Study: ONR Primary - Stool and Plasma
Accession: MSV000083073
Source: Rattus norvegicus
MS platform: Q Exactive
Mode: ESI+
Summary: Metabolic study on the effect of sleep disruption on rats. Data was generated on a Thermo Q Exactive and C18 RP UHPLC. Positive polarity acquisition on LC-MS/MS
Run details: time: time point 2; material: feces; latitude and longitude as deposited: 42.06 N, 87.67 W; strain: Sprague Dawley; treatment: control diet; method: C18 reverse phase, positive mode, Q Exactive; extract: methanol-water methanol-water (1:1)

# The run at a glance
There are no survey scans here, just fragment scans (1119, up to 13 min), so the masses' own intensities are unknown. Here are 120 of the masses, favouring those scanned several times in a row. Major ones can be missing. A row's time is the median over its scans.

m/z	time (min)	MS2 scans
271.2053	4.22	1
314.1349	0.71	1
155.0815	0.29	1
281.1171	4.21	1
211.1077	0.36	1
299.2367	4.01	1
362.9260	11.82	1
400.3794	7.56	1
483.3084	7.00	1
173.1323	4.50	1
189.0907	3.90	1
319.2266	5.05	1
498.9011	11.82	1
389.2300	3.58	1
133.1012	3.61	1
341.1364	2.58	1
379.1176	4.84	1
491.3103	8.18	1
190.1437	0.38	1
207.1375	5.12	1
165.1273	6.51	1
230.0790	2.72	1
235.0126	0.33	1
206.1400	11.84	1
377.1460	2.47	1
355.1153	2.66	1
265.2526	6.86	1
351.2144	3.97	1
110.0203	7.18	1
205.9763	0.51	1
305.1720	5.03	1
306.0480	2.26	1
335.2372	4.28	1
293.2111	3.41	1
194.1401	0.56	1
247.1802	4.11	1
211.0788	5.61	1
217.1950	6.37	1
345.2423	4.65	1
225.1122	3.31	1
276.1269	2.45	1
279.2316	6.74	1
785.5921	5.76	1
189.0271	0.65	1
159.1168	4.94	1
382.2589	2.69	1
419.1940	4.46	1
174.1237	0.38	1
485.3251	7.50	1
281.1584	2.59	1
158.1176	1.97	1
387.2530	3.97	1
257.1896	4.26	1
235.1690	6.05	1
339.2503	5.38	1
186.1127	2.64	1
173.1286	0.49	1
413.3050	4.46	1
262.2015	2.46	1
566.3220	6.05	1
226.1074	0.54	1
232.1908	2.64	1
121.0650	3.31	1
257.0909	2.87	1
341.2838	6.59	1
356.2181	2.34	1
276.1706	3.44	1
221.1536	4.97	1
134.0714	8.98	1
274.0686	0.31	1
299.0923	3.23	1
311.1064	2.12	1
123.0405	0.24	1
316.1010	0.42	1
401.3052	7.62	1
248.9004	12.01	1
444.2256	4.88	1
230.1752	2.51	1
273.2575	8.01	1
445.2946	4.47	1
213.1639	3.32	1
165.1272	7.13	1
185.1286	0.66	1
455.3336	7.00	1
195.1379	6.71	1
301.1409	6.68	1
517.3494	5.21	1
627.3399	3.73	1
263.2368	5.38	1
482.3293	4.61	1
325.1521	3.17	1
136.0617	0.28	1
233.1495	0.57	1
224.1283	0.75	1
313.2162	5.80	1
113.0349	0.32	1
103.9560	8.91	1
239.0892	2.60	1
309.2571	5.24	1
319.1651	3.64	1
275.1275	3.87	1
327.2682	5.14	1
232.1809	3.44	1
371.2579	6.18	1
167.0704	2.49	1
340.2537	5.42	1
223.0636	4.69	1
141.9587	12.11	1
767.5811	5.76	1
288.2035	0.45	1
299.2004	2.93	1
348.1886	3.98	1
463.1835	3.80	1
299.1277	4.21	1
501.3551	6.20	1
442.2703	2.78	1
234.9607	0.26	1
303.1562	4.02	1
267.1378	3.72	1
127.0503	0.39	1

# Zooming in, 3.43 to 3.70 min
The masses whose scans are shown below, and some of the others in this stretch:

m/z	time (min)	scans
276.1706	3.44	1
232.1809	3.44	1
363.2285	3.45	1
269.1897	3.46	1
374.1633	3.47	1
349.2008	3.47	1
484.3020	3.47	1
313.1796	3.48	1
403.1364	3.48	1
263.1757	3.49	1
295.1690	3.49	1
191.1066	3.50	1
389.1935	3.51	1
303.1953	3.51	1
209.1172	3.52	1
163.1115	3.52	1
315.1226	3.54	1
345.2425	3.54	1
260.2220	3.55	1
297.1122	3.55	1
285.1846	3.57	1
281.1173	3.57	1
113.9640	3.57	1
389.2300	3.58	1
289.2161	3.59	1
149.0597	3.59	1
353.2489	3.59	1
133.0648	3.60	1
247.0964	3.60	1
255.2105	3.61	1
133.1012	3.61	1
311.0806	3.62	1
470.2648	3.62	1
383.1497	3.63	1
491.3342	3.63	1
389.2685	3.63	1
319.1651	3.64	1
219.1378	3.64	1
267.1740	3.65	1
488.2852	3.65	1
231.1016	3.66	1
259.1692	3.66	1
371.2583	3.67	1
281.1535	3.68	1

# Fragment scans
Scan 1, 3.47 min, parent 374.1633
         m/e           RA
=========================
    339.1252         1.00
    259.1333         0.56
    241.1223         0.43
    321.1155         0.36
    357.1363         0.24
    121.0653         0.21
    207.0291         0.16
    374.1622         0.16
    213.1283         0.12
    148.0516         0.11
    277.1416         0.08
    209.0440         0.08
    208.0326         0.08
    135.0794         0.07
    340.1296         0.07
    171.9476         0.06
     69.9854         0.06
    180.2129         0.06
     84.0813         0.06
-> C17H28NO6S+; most likely C17H24O6S as [M+NH4]+. No structure assigned.
Peak formulas, by exact mass:
- 121.0653 C8H9O+
- 148.0516 C9H8O2+•
- 209.0440 C10H9O5+
- 213.1283 C15H17O+
- 241.1223 C16H17O2+
- 259.1333 C16H19O3+
- 321.1155 C17H21O4S+ (loss of 2 H2O + NH3)
- 357.1363 C17H25O6S+ (loss of NH3)
- 374.1622 C17H28NO6S+ precursor

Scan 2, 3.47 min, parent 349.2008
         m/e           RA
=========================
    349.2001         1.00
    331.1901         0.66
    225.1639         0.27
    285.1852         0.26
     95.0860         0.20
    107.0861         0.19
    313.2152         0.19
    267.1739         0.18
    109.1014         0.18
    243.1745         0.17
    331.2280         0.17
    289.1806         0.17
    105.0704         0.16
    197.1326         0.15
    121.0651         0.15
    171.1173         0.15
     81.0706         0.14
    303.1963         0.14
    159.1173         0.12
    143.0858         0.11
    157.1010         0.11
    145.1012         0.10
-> The ion is C20H29O5+.
Peak formulas, by exact mass:
- 81.0706 C6H9+
- 95.0860 C7H11+
- 105.0704 C8H9+
- 107.0861 C8H11+
- 109.1014 C8H13+
- 121.0651 C8H9O+
- 143.0858 C11H11+
- 145.1012 C11H13+
- 157.1010 C12H13+ (loss of C8H16O5)
- 159.1173 C12H15+ (loss of C8H14O5)
- 171.1173 C13H15+ (loss of C7H14O5)
- 197.1326 C15H17+ (loss of C5H12O5)
- 225.1639 C17H21+ (loss of C3H8O5)
- 243.1745 C17H23O+ (loss of C3H6O4)
- 267.1739 C19H23O+
- 285.1852 C19H25O2+ (loss of CH2O2 + H2O)
- 289.1806 C18H25O3+ (loss of C2H4O2)
- 303.1963 C19H27O3+ (loss of CH2O2)
- 331.1901 C20H27O4+ (loss of H2O)
- 349.2001 C20H29O5+ precursor

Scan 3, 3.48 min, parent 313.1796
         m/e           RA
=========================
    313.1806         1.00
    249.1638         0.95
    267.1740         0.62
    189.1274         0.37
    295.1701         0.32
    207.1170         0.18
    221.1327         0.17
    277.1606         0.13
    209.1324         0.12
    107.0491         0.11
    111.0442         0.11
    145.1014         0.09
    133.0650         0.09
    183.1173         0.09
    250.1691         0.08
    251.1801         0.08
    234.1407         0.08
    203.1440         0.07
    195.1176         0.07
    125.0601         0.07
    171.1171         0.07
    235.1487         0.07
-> The ion is C20H25O3+.
Peak formulas, by exact mass:
- 107.0491 C7H7O+
- 111.0442 C6H7O2+
- 125.0601 C7H9O2+ (loss of C13H16O)
- 133.0650 C9H9O+ (loss of C11H16O2)
- 145.1014 C11H13+ (loss of C9H12O3)
- 171.1171 C13H15+ (loss of C7H10O3)
- 183.1173 C14H15+ (loss of C6H10O3)
- 189.1274 C13H17O+ (loss of C7H8O2)
- 195.1176 C15H15+ (loss of C5H10O3)
- 203.1440 C14H19O+ (loss of C6H6O2)
- 207.1170 C16H15+ (loss of C4H10O3)
- 209.1324 C16H17+ (loss of C4H8O3)
- 221.1327 C17H17+ (loss of C3H8O3)
- 235.1487 C18H19+ (loss of C2H6O3)
- 249.1638 C19H21+ (loss of CH2O2 + H2O)
- 251.1801 C19H23+ (loss of CH2O3)
- 267.1740 C19H23O+ (loss of CH2O2)
- 295.1701 C20H23O2+ (loss of H2O)
- 313.1806 C20H25O3+ precursor

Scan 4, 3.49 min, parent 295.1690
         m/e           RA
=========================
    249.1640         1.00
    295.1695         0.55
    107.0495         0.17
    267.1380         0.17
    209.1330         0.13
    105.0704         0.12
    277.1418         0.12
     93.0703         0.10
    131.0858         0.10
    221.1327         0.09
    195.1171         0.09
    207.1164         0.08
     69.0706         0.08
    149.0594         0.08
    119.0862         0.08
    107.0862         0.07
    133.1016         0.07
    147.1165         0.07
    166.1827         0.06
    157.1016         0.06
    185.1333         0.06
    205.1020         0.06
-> The ion is C20H23O2+.
Peak formulas, by exact mass:
- 69.0706 C5H9+
- 93.0703 C7H9+
- 105.0704 C8H9+ (loss of C12H14O2)
- 107.0495 C7H7O+ (loss of C13H16O)
- 107.0862 C8H11+ (loss of C12H12O2)
- 119.0862 C9H11+ (loss of C11H12O2)
- 131.0858 C10H11+ (loss of C10H12O2)
- 133.1016 C10H13+ (loss of C10H10O2)
- 147.1165 C11H15+ (loss of C9H8O2)
- 149.0594 C9H9O2+ (loss of C11H14)
- 157.1016 C12H13+ (loss of C8H10O2)
- 185.1333 C14H17+ (loss of C6H6O2)
- 195.1171 C15H15+ (loss of C5H8O2)
- 205.1020 C16H13+ (loss of C4H10O2)
- 207.1164 C16H15+ (loss of C4H8O2)
- 209.1330 C16H17+ (loss of C4H6O2)
- 221.1327 C17H17+ (loss of C3H6O2)
- 249.1640 C19H21+ (loss of CH2O2)
- 267.1380 C18H19O2+ (loss of C2H4)
- 295.1695 C20H23O2+ precursor

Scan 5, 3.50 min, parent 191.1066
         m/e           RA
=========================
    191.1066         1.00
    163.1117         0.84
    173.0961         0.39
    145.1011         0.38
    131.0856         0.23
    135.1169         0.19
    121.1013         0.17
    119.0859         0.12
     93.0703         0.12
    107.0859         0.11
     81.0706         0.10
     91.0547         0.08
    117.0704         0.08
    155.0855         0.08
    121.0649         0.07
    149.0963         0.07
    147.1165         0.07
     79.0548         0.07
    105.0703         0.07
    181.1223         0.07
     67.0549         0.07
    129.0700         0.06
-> The ion is C12H15O2+.
Peak formulas, by exact mass:
- 67.0549 C5H7+ (loss of C7H8O2)
- 79.0548 C6H7+ (loss of C6H8O2)
- 81.0706 C6H9+ (loss of C6H6O2)
- 91.0547 C7H7+ (loss of C5H8O2)
- 93.0703 C7H9+ (loss of C5H6O2)
- 105.0703 C8H9+ (loss of C4H6O2)
- 107.0859 C8H11+ (loss of C4H4O2)
- 117.0704 C9H9+ (loss of C3H6O2)
- 119.0859 C9H11+ (loss of C3H4O2)
- 121.0649 C8H9O+ (loss of C4H6O)
- 121.1013 C9H13+ (loss of C3H2O2)
- 129.0700 C10H9+ (loss of C2H6O2)
- 131.0856 C10H11+ (loss of C2H4O2)
- 135.1169 C10H15+ (loss of C2O2)
- 145.1011 C11H13+ (loss of CH2O2)
- 147.1165 C11H15+ (loss of CO2)
- 149.0963 C10H13O+ (loss of C2H2O)
- 155.0855 C12H11+ (loss of 2 H2O)
- 163.1117 C11H15O+ (loss of CO)
- 173.0961 C12H13O+ (loss of H2O)
- 191.1066 C12H15O2+ precursor

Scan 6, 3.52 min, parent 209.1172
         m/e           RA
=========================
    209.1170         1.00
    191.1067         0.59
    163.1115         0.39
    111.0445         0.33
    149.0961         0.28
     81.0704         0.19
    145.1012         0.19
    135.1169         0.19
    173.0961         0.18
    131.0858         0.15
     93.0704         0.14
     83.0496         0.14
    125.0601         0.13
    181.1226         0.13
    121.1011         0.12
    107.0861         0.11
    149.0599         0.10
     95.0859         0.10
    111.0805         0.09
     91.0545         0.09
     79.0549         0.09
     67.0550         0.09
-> The ion is C12H17O3+.
Peak formulas, by exact mass:
- 67.0550 C5H7+ (loss of C7H10O3)
- 79.0549 C6H7+ (loss of C6H10O3)
- 81.0704 C6H9+ (loss of C6H8O3)
- 83.0496 C5H7O+ (loss of C7H10O2)
- 91.0545 C7H7+ (loss of C5H10O3)
- 93.0704 C7H9+ (loss of C5H8O3)
- 95.0859 C7H11+ (loss of C5H6O3)
- 107.0861 C8H11+ (loss of C4H6O3)
- 111.0445 C6H7O2+ (loss of C6H10O)
- 111.0805 C7H11O+ (loss of C5H6O2)
- 121.1011 C9H13+ (loss of C3H4O3)
- 125.0601 C7H9O2+ (loss of C5H8O)
- 131.0858 C10H11+ (loss of C2H6O3)
- 135.1169 C10H15+ (loss of C2H2O3)
- 145.1012 C11H13+ (loss of CH2O2 + H2O)
- 149.0599 C9H9O2+ (loss of C3H8O)
- 149.0961 C10H13O+ (loss of C2H4O2)
- 163.1115 C11H15O+ (loss of CH2O2)
- 173.0961 C12H13O+ (loss of 2 H2O)
- 181.1226 C11H17O2+ (loss of CO)
- 191.1067 C12H15O2+ (loss of H2O)
- 209.1170 C12H17O3+ precursor

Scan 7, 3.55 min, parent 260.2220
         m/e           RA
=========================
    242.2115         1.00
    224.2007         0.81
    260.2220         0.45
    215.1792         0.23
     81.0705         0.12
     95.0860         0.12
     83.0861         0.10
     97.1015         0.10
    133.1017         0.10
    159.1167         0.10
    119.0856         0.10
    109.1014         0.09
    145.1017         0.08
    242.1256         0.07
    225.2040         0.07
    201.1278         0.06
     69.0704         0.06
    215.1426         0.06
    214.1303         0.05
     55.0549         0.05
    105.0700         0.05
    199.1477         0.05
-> C14H30NO3+; most likely C14H29NO3 as [M+H]+. No structure assigned. Likely class: Fatty Acyls.
Peak formulas, by exact mass:
- 55.0549 C4H7+
- 69.0704 C5H9+ (loss of C9H21NO3)
- 81.0705 C6H9+
- 83.0861 C6H11+ (loss of C8H19NO3)
- 95.0860 C7H11+
- 97.1015 C7H13+ (loss of C7H17NO3)
- 105.0700 C8H9+
- 109.1014 C8H13+
- 119.0856 C9H11+
- 133.1017 C10H13+
- 224.2007 C14H26NO+ (loss of 2 H2O)
- 242.2115 C14H28NO2+ (loss of H2O)
- 260.2220 C14H30NO3+ precursor

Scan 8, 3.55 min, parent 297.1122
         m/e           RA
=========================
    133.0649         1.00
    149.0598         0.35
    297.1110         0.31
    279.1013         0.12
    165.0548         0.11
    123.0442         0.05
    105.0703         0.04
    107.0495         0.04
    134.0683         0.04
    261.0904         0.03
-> Level 3: related to the [M+H-H2O]+ ion of Enterolactone, O=C1OCC(Cc2cccc(O)c2)C1Cc1cccc(O)c1, with +O (+15.9949 Da). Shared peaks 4, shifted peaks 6. That gives C18H17O4+. Suggests an extra oxygen (hydroxylated or oxidized form). Treat the relationship as a lead only.
Peak formulas, by exact mass:
- 105.0703 C8H9+ (loss of C10H8O4)
- 107.0495 C7H7O+ (loss of C11H10O3)
- 123.0442 C7H7O2+ (loss of C11H10O2)
- 133.0649 C9H9O+ (loss of C9H8O3)
- 149.0598 C9H9O2+ (loss of C9H8O2)
- 165.0548 C9H9O3+ (loss of C9H8O)
- 279.1013 C18H15O3+ (loss of H2O)
- 297.1110 C18H17O4+ precursor

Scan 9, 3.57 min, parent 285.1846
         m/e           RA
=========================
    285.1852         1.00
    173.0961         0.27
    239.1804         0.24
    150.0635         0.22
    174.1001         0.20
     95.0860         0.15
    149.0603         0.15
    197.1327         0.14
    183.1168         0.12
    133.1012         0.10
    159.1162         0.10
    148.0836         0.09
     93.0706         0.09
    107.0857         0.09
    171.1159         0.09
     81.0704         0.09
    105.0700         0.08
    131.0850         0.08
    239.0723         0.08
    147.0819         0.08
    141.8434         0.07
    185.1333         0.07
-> The ion is C19H25O2+.
Candidates for C19H24O2 [M+H]+, with the chance of each:
- 0.32 androst-4,9(11)-dien-3,17-dione, CC12CCC(=O)C=C1CCC1C2=CCC2(C)C(=O)CCC12
- 0.10 CC12C=CCC=C1CCC1C2CCC2(C=O)C(=O)CCC12
- 0.06 CC1CC2C(=C3CCC(=O)C=C31)CCC1(C)C(=O)CCC21
- 0.52 none of these
Peak formulas, by exact mass:
- 81.0704 C6H9+
- 93.0706 C7H9+ (loss of C12H16O2)
- 95.0860 C7H11+ (loss of C12H14O2)
- 105.0700 C8H9+ (loss of C11H16O2)
- 107.0857 C8H11+ (loss of C11H14O2)
- 131.0850 C10H11+ (loss of C9H14O2)
- 133.1012 C10H13+ (loss of C9H12O2)
- 149.0603 C9H9O2+ (loss of C10H16)
- 159.1162 C12H15+ (loss of C7H10O2)
- 173.0961 C12H13O+ (loss of C7H12O)
- 183.1168 C14H15+ (loss of C5H10O2)
- 185.1333 C14H17+ (loss of C5H8O2)
- 197.1327 C15H17+ (loss of C4H8O2)
- 239.1804 C18H23+ (loss of CH2O2)
- 285.1852 C19H25O2+ precursor

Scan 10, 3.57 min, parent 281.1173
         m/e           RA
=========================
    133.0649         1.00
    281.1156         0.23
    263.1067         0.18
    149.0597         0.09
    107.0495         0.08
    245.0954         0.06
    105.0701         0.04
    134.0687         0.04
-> The ion is C18H17O3+. Likely class: Furanoid lignans.
Peak formulas, by exact mass:
- 105.0701 C8H9+ (loss of C10H8O3)
- 107.0495 C7H7O+ (loss of C11H10O2)
- 133.0649 C9H9O+ (loss of C9H8O2)
- 149.0597 C9H9O2+ (loss of C9H8O)
- 263.1067 C18H15O2+ (loss of H2O)
- 281.1156 C18H17O3+ precursor

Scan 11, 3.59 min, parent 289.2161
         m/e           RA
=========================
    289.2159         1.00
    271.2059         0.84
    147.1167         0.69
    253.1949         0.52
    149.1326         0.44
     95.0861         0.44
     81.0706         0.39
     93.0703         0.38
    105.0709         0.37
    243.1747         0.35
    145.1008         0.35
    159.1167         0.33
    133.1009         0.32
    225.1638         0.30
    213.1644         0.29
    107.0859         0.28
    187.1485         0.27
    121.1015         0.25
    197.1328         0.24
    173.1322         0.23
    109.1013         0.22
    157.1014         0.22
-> The ion is C19H29O2+.
Candidates, with the chance of each:
- 0.17 CC12CC(O)C3C(CCC4CC(O)CCC43C)C1CCC2=O as [M+H-H2O]+
- 0.13 Dehydroepiandrosterone, CC12CCC3C(CC=C4CC(O)CCC43C)C1CCC2=O as [M+H]+
- 0.08 CC12CC(=O)C3C(CCC4CCCCC43C)C1CCC2=O as [M+H]+
- 0.03 CC12CCCC1C1CCC3CC(=O)CCC3(C)C1C(=O)C2 as [M+H]+ (in silico)
- 0.59 none of these
Peak formulas, by exact mass:
- 81.0706 C6H9+
- 93.0703 C7H9+ (loss of C12H20O2)
- 95.0861 C7H11+ (loss of C12H18O2)
- 105.0709 C8H9+ (loss of C11H20O2)
- 107.0859 C8H11+ (loss of C11H18O2)
- 109.1013 C8H13+ (loss of C11H16O2)
- 121.1015 C9H13+ (loss of C10H16O2)
- 133.1009 C10H13+ (loss of C9H16O2)
- 145.1008 C11H13+ (loss of C8H16O2)
- 147.1167 C11H15+ (loss of C8H14O2)
- 149.1326 C11H17+ (loss of C8H12O2)
- 157.1014 C12H13+ (loss of C7H16O2)
- 159.1167 C12H15+ (loss of C7H14O2)
- 173.1322 C13H17+ (loss of C6H12O2)
- 187.1485 C14H19+ (loss of C5H10O2)
- 213.1644 C16H21+ (loss of C3H8O2)
- 225.1638 C17H21+
- 243.1747 C17H23O+ (loss of C2H6O)
- 253.1949 C19H25+ (loss of 2 H2O)
- 271.2059 C19H27O+ (loss of H2O)
- 289.2159 C19H29O2+ precursor

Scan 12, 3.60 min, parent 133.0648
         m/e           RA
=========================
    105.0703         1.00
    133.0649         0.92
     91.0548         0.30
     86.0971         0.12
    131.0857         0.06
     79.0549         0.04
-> cinnamaldehyde, C9H8O, [M+H]+, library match (level 2). SMILES O=CC=Cc1ccccc1. Class: Phenylpropanoids and polyketides > Cinnamaldehydes.
Peak formulas, by exact mass:
- 79.0549 C6H7+ (piece *c1ccccc1)
- 91.0548 C7H7+ benzyl/tropylium
- 105.0703 C8H9+ (loss of CO)
- 133.0649 C9H9O+ precursor

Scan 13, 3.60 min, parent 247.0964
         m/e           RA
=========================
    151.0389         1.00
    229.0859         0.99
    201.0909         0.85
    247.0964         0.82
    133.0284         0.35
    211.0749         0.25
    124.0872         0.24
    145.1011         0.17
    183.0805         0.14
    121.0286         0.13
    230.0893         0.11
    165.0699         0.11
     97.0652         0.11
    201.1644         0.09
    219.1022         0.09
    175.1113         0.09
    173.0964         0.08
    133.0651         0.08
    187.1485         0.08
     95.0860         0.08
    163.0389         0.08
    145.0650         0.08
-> The ion is C14H15O4+.
Peak formulas, by exact mass:
- 95.0860 C7H11+ (loss of C7H4O4)
- 97.0652 C6H9O+ (loss of C8H6O3)
- 121.0286 C7H5O2+ (loss of C7H10O2)
- 133.0284 C8H5O2+ (loss of C6H10O2)
- 133.0651 C9H9O+ (loss of C5H6O3)
- 145.0650 C10H9O+ (loss of C4H6O3)
- 145.1011 C11H13+ (loss of C3H2O4)
- 151.0389 C8H7O3+ (loss of C6H8O)
- 163.0389 C9H7O3+ (loss of C5H8O)
- 165.0699 C13H9+
- 173.0964 C12H13O+ (loss of C2H2O3)
- 175.1113 C12H15O+ (loss of C2O3)
- 183.0805 C13H11O+ (loss of CH2O2 + H2O)
- 201.0909 C13H13O2+ (loss of CH2O2)
- 211.0749 C14H11O2+ (loss of 2 H2O)
- 219.1022 C13H15O3+ (loss of CO)
- 229.0859 C14H13O3+ (loss of H2O)
- 247.0964 C14H15O4+ precursor

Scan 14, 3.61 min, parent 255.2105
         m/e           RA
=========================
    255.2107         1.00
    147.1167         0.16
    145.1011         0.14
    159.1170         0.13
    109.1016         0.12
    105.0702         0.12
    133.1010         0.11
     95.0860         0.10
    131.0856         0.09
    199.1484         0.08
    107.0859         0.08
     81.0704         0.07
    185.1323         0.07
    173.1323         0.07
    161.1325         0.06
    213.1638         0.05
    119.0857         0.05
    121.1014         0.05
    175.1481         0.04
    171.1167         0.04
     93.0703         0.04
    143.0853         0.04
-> C19H27+; most likely C19H30O2 as [M+H-2H2O]+. No structure assigned.
Candidates for C19H30O2 [M+H-2H2O]+, with the chance of each:
- 0.08 CC12C=CCC1C1C(O)CC3CC(O)CCC3(C)C1CC2
- 0.03 CC12CCC3C(CCC4CC(O)CCC43C)C1C=CC2O (in silico)
- 0.89 none of these
Peak formulas, by exact mass:
- 81.0704 C6H9+ (loss of C13H18)
- 93.0703 C7H9+ (loss of C12H18)
- 95.0860 C7H11+ (loss of C12H16)
- 105.0702 C8H9+ (loss of C11H18)
- 107.0859 C8H11+ (loss of C11H16)
- 109.1016 C8H13+ (loss of C11H14)
- 119.0857 C9H11+ (loss of C10H16)
- 121.1014 C9H13+ (loss of C10H14)
- 131.0856 C10H11+ (loss of C9H16)
- 133.1010 C10H13+ (loss of C9H14)
- 143.0853 C11H11+ (loss of C8H16)
- 145.1011 C11H13+ (loss of C8H14)
- 147.1167 C11H15+ (loss of C8H12)
- 159.1170 C12H15+ (loss of C7H12)
- 161.1325 C12H17+ (loss of C7H10)
- 171.1167 C13H15+ (loss of C6H12)
- 173.1323 C13H17+ (loss of C6H10)
- 175.1481 C13H19+ (loss of C6H8)
- 185.1323 C14H17+ (loss of C5H10)
- 199.1484 C15H19+ (loss of C4H8)
- 213.1638 C16H21+ (loss of C3H6)
- 255.2107 C19H27+ precursor

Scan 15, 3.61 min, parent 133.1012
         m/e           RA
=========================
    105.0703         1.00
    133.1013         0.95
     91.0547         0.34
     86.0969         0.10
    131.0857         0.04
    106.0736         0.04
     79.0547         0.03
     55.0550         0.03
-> Formula only (level 4): ion C10H13+; adduct uncertain.
Peak formulas, by exact mass:
- 91.0547 C7H7+ (loss of C3H6)
- 105.0703 C8H9+ (loss of C2H4)
- 133.1013 C10H13+ precursor

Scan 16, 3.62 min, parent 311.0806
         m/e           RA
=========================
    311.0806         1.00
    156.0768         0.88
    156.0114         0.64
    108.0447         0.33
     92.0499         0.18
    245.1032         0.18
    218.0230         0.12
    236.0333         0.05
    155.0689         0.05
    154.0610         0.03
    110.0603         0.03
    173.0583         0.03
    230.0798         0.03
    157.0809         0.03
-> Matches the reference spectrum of Sulfadimethoxine. Formula C12H14N4O4S, ion [M+H]+, structure COc1cc(NS(=O)(=O)c2ccc(N)cc2)nc(OC)n1. Could also be Sulfadoxine (COc1ncnc(NS(=O)(=O)c2ccc(N)cc2)c1OC).
Peak formulas, by exact mass:
- 92.0499 C6H6N+
- 108.0447 C6H6NO+
- 110.0603 C6H8NO+
- 154.0610 C6H8N3O2+ (loss of C6H7NO2S)
- 156.0114 C6H6NO2S+ (loss of C6H9N3O2)
- 156.0768 C6H10N3O2+ (loss of C6H5NO2S)
- 218.0230 C6H8N3O4S+ (loss of C6H7N)
- 245.1032 C12H13N4O2+ (loss of H2O2S)
- 311.0806 C12H15N4O4S+ precursor

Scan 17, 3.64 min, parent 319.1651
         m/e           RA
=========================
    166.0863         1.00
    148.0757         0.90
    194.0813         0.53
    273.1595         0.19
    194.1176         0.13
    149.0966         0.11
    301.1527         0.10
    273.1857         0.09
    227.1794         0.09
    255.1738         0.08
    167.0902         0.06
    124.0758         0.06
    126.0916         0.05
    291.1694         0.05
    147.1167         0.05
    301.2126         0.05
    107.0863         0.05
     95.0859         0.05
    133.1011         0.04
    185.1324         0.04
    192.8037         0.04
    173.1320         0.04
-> C17H23N2O4+; most likely C17H22N2O4 as [M+H]+. No structure assigned.
Peak formulas, by exact mass:
- 95.0859 C7H11+
- 107.0863 C8H11+
- 124.0758 C7H10NO+ (loss of C10H13NO3)
- 126.0916 C7H12NO+ (loss of C10H11NO3)
- 133.1011 C10H13+ (loss of C7H10N2O4)
- 147.1167 C11H15+ (loss of C6H8N2O4)
- 148.0757 C9H10NO+ (loss of C8H13NO3)
- 149.0966 C10H13O+ (loss of C7H10N2O3)
- 166.0863 C9H12NO2+ (loss of C8H11NO2)
- 173.1320 C13H17+ (loss of C4H6N2O4)
- 185.1324 C14H17+ (loss of C3H6N2O4)
- 194.0813 C10H12NO3+ (loss of C7H11NO)
- 194.1176 C11H16NO2+ (loss of C6H7NO2)
- 273.1595 C16H21N2O2+ (loss of CH2O2)

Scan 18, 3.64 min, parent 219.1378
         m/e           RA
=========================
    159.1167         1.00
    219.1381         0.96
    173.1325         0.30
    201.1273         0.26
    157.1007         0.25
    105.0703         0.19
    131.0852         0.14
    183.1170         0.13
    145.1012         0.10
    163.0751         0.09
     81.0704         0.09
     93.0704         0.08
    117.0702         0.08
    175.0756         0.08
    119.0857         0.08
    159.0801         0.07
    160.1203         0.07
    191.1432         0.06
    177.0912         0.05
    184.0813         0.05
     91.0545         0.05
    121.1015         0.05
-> The ion is C14H19O2+.
Peak formulas, by exact mass:
- 81.0704 C6H9+ (loss of C8H10O2)
- 91.0545 C7H7+ (loss of C7H12O2)
- 93.0704 C7H9+ (loss of C7H10O2)
- 105.0703 C8H9+ (loss of C6H10O2)
- 117.0702 C9H9+ (loss of C5H10O2)
- 119.0857 C9H11+ (loss of C5H8O2)
- 121.1015 C9H13+ (loss of C5H6O2)
- 131.0852 C10H11+ (loss of C4H8O2)
- 145.1012 C11H13+ (loss of C3H6O2)
- 157.1007 C12H13+ (loss of C2H6O2)
- 159.0801 C11H11O+ (loss of C3H8O)
- 159.1167 C12H15+ (loss of C2H4O2)
- 163.0751 C10H11O2+ (loss of C4H8)
- 173.1325 C13H17+ (loss of CH2O2)
- 175.0756 C11H11O2+ (loss of C3H8)
- 177.0912 C11H13O2+ (loss of C3H6)
- 183.1170 C14H15+ (loss of 2 H2O)
- 191.1432 C13H19O+ (loss of CO)
- 201.1273 C14H17O+ (loss of H2O)
- 219.1381 C14H19O2+ precursor

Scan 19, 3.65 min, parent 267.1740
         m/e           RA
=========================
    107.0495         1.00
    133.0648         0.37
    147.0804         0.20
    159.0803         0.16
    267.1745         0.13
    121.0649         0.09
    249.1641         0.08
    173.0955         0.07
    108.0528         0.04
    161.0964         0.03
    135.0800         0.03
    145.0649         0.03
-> Ion formula probably C19H23O+.
Peak formulas, by exact mass:
- 107.0495 C7H7O+ (loss of C12H16)
- 121.0649 C8H9O+ (loss of C11H14)
- 133.0648 C9H9O+ (loss of C10H14)
- 147.0804 C10H11O+ (loss of C9H12)
- 159.0803 C11H11O+ (loss of C8H12)
- 173.0955 C12H13O+ (loss of C7H10)
- 249.1641 C19H21+ (loss of H2O)
- 267.1745 C19H23O+ precursor

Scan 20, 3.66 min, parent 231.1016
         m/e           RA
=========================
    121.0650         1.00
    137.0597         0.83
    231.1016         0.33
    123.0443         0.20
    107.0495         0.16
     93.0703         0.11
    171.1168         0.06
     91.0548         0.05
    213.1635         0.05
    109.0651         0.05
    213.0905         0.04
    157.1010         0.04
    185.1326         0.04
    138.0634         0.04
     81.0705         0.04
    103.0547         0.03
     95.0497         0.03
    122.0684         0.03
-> C14H14O3, [M+H]+: Dihydroresveratrol or an isomer (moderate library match). Oc1ccc(CCc2cc(O)cc(O)c2)cc1. Compound class: Stilbenes.
Peak formulas, by exact mass:
- 107.0495 C7H7O+ (loss of C7H8O2)
- 121.0650 C8H9O+ (loss of C6H6O2)
- 137.0597 C8H9O2+ (loss of C6H6O)
- 213.0905 C14H13O2+ (loss of H2O)
- 231.1016 C14H15O3+ precursor

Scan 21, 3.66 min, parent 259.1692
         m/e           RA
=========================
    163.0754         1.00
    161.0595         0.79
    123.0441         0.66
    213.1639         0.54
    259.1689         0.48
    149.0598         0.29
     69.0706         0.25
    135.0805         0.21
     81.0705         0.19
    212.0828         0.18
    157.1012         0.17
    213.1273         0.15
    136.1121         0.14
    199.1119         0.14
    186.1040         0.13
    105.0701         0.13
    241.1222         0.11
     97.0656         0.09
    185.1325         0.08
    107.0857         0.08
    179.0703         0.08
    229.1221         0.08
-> The ion is C17H23O2+.
Peak formulas, by exact mass:
- 69.0706 C5H9+ (loss of C12H14O2)
- 81.0705 C6H9+ (loss of C11H14O2)
- 97.0656 C6H9O+ (loss of C11H14O)
- 105.0701 C8H9+ (loss of C9H14O2)
- 107.0857 C8H11+ (loss of C9H12O2)
- 123.0441 C7H7O2+ (loss of C10H16)
- 135.0805 C9H11O+ (loss of C8H12O)
- 149.0598 C9H9O2+ (loss of C8H14)
- 157.1012 C12H13+ (loss of C5H10O2)
- 161.0595 C10H9O2+ (loss of C7H14)
- 163.0754 C10H11O2+ (loss of C7H12)
- 185.1325 C14H17+ (loss of C3H6O2)
- 186.1040 C13H14O+•
- 199.1119 C14H15O+ (loss of C3H8O)
- 213.1273 C15H17O+ (loss of C2H6O)
- 213.1639 C16H21+ (loss of CH2O2)
- 229.1221 C15H17O2+ (loss of C2H6)
- 259.1689 C17H23O2+ precursor

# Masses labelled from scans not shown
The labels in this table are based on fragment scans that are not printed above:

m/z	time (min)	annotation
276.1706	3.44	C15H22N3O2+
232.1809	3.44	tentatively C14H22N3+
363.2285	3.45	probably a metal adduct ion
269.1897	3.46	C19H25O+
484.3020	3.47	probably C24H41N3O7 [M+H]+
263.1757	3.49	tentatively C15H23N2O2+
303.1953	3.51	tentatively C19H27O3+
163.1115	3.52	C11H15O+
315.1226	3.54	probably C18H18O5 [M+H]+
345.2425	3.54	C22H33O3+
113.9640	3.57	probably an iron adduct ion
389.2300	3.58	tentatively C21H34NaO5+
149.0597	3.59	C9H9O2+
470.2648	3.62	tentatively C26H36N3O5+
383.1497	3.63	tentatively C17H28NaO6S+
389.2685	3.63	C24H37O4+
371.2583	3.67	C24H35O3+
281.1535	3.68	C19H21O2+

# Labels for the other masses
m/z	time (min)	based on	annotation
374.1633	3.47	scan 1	probably C17H24O6S [M+NH4]+
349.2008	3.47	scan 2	C20H29O5+
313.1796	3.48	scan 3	C20H25O3+
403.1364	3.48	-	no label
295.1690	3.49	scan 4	C20H23O2+
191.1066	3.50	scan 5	C12H15O2+
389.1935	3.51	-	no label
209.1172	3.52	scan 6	C12H17O3+
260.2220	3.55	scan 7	probably C14H29NO3 [M+H]+
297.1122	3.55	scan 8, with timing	probably [M+H-H2O]+ of the molecule that gives 315.1226 (C18H18O5)
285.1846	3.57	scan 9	C19H25O2+
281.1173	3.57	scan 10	C18H17O3+
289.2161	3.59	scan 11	C19H29O2+
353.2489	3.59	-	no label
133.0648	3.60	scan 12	putatively cinnamaldehyde, C9H8O [M+H]+
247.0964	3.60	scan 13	C14H15O4+
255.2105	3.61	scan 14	probably C19H30O2 [M+H-2H2O]+
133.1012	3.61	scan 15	C10H13+
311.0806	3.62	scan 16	putatively Sulfadimethoxine or an isomer, C12H14N4O4S [M+H]+, often an added standard
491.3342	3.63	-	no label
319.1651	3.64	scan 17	probably C17H22N2O4 [M+H]+
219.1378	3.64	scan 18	C14H19O2+
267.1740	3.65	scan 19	tentatively C19H23O+
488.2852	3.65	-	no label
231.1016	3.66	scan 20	tentatively Dihydroresveratrol or an isomer, C14H14O3 [M+H]+
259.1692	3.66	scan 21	C17H23O2+

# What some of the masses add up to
- At 3.54 min, 2 masses probably come from one molecule, C18H18O5: 315.1226 [M+H]+ and 297.1122 [M+H-H2O]+.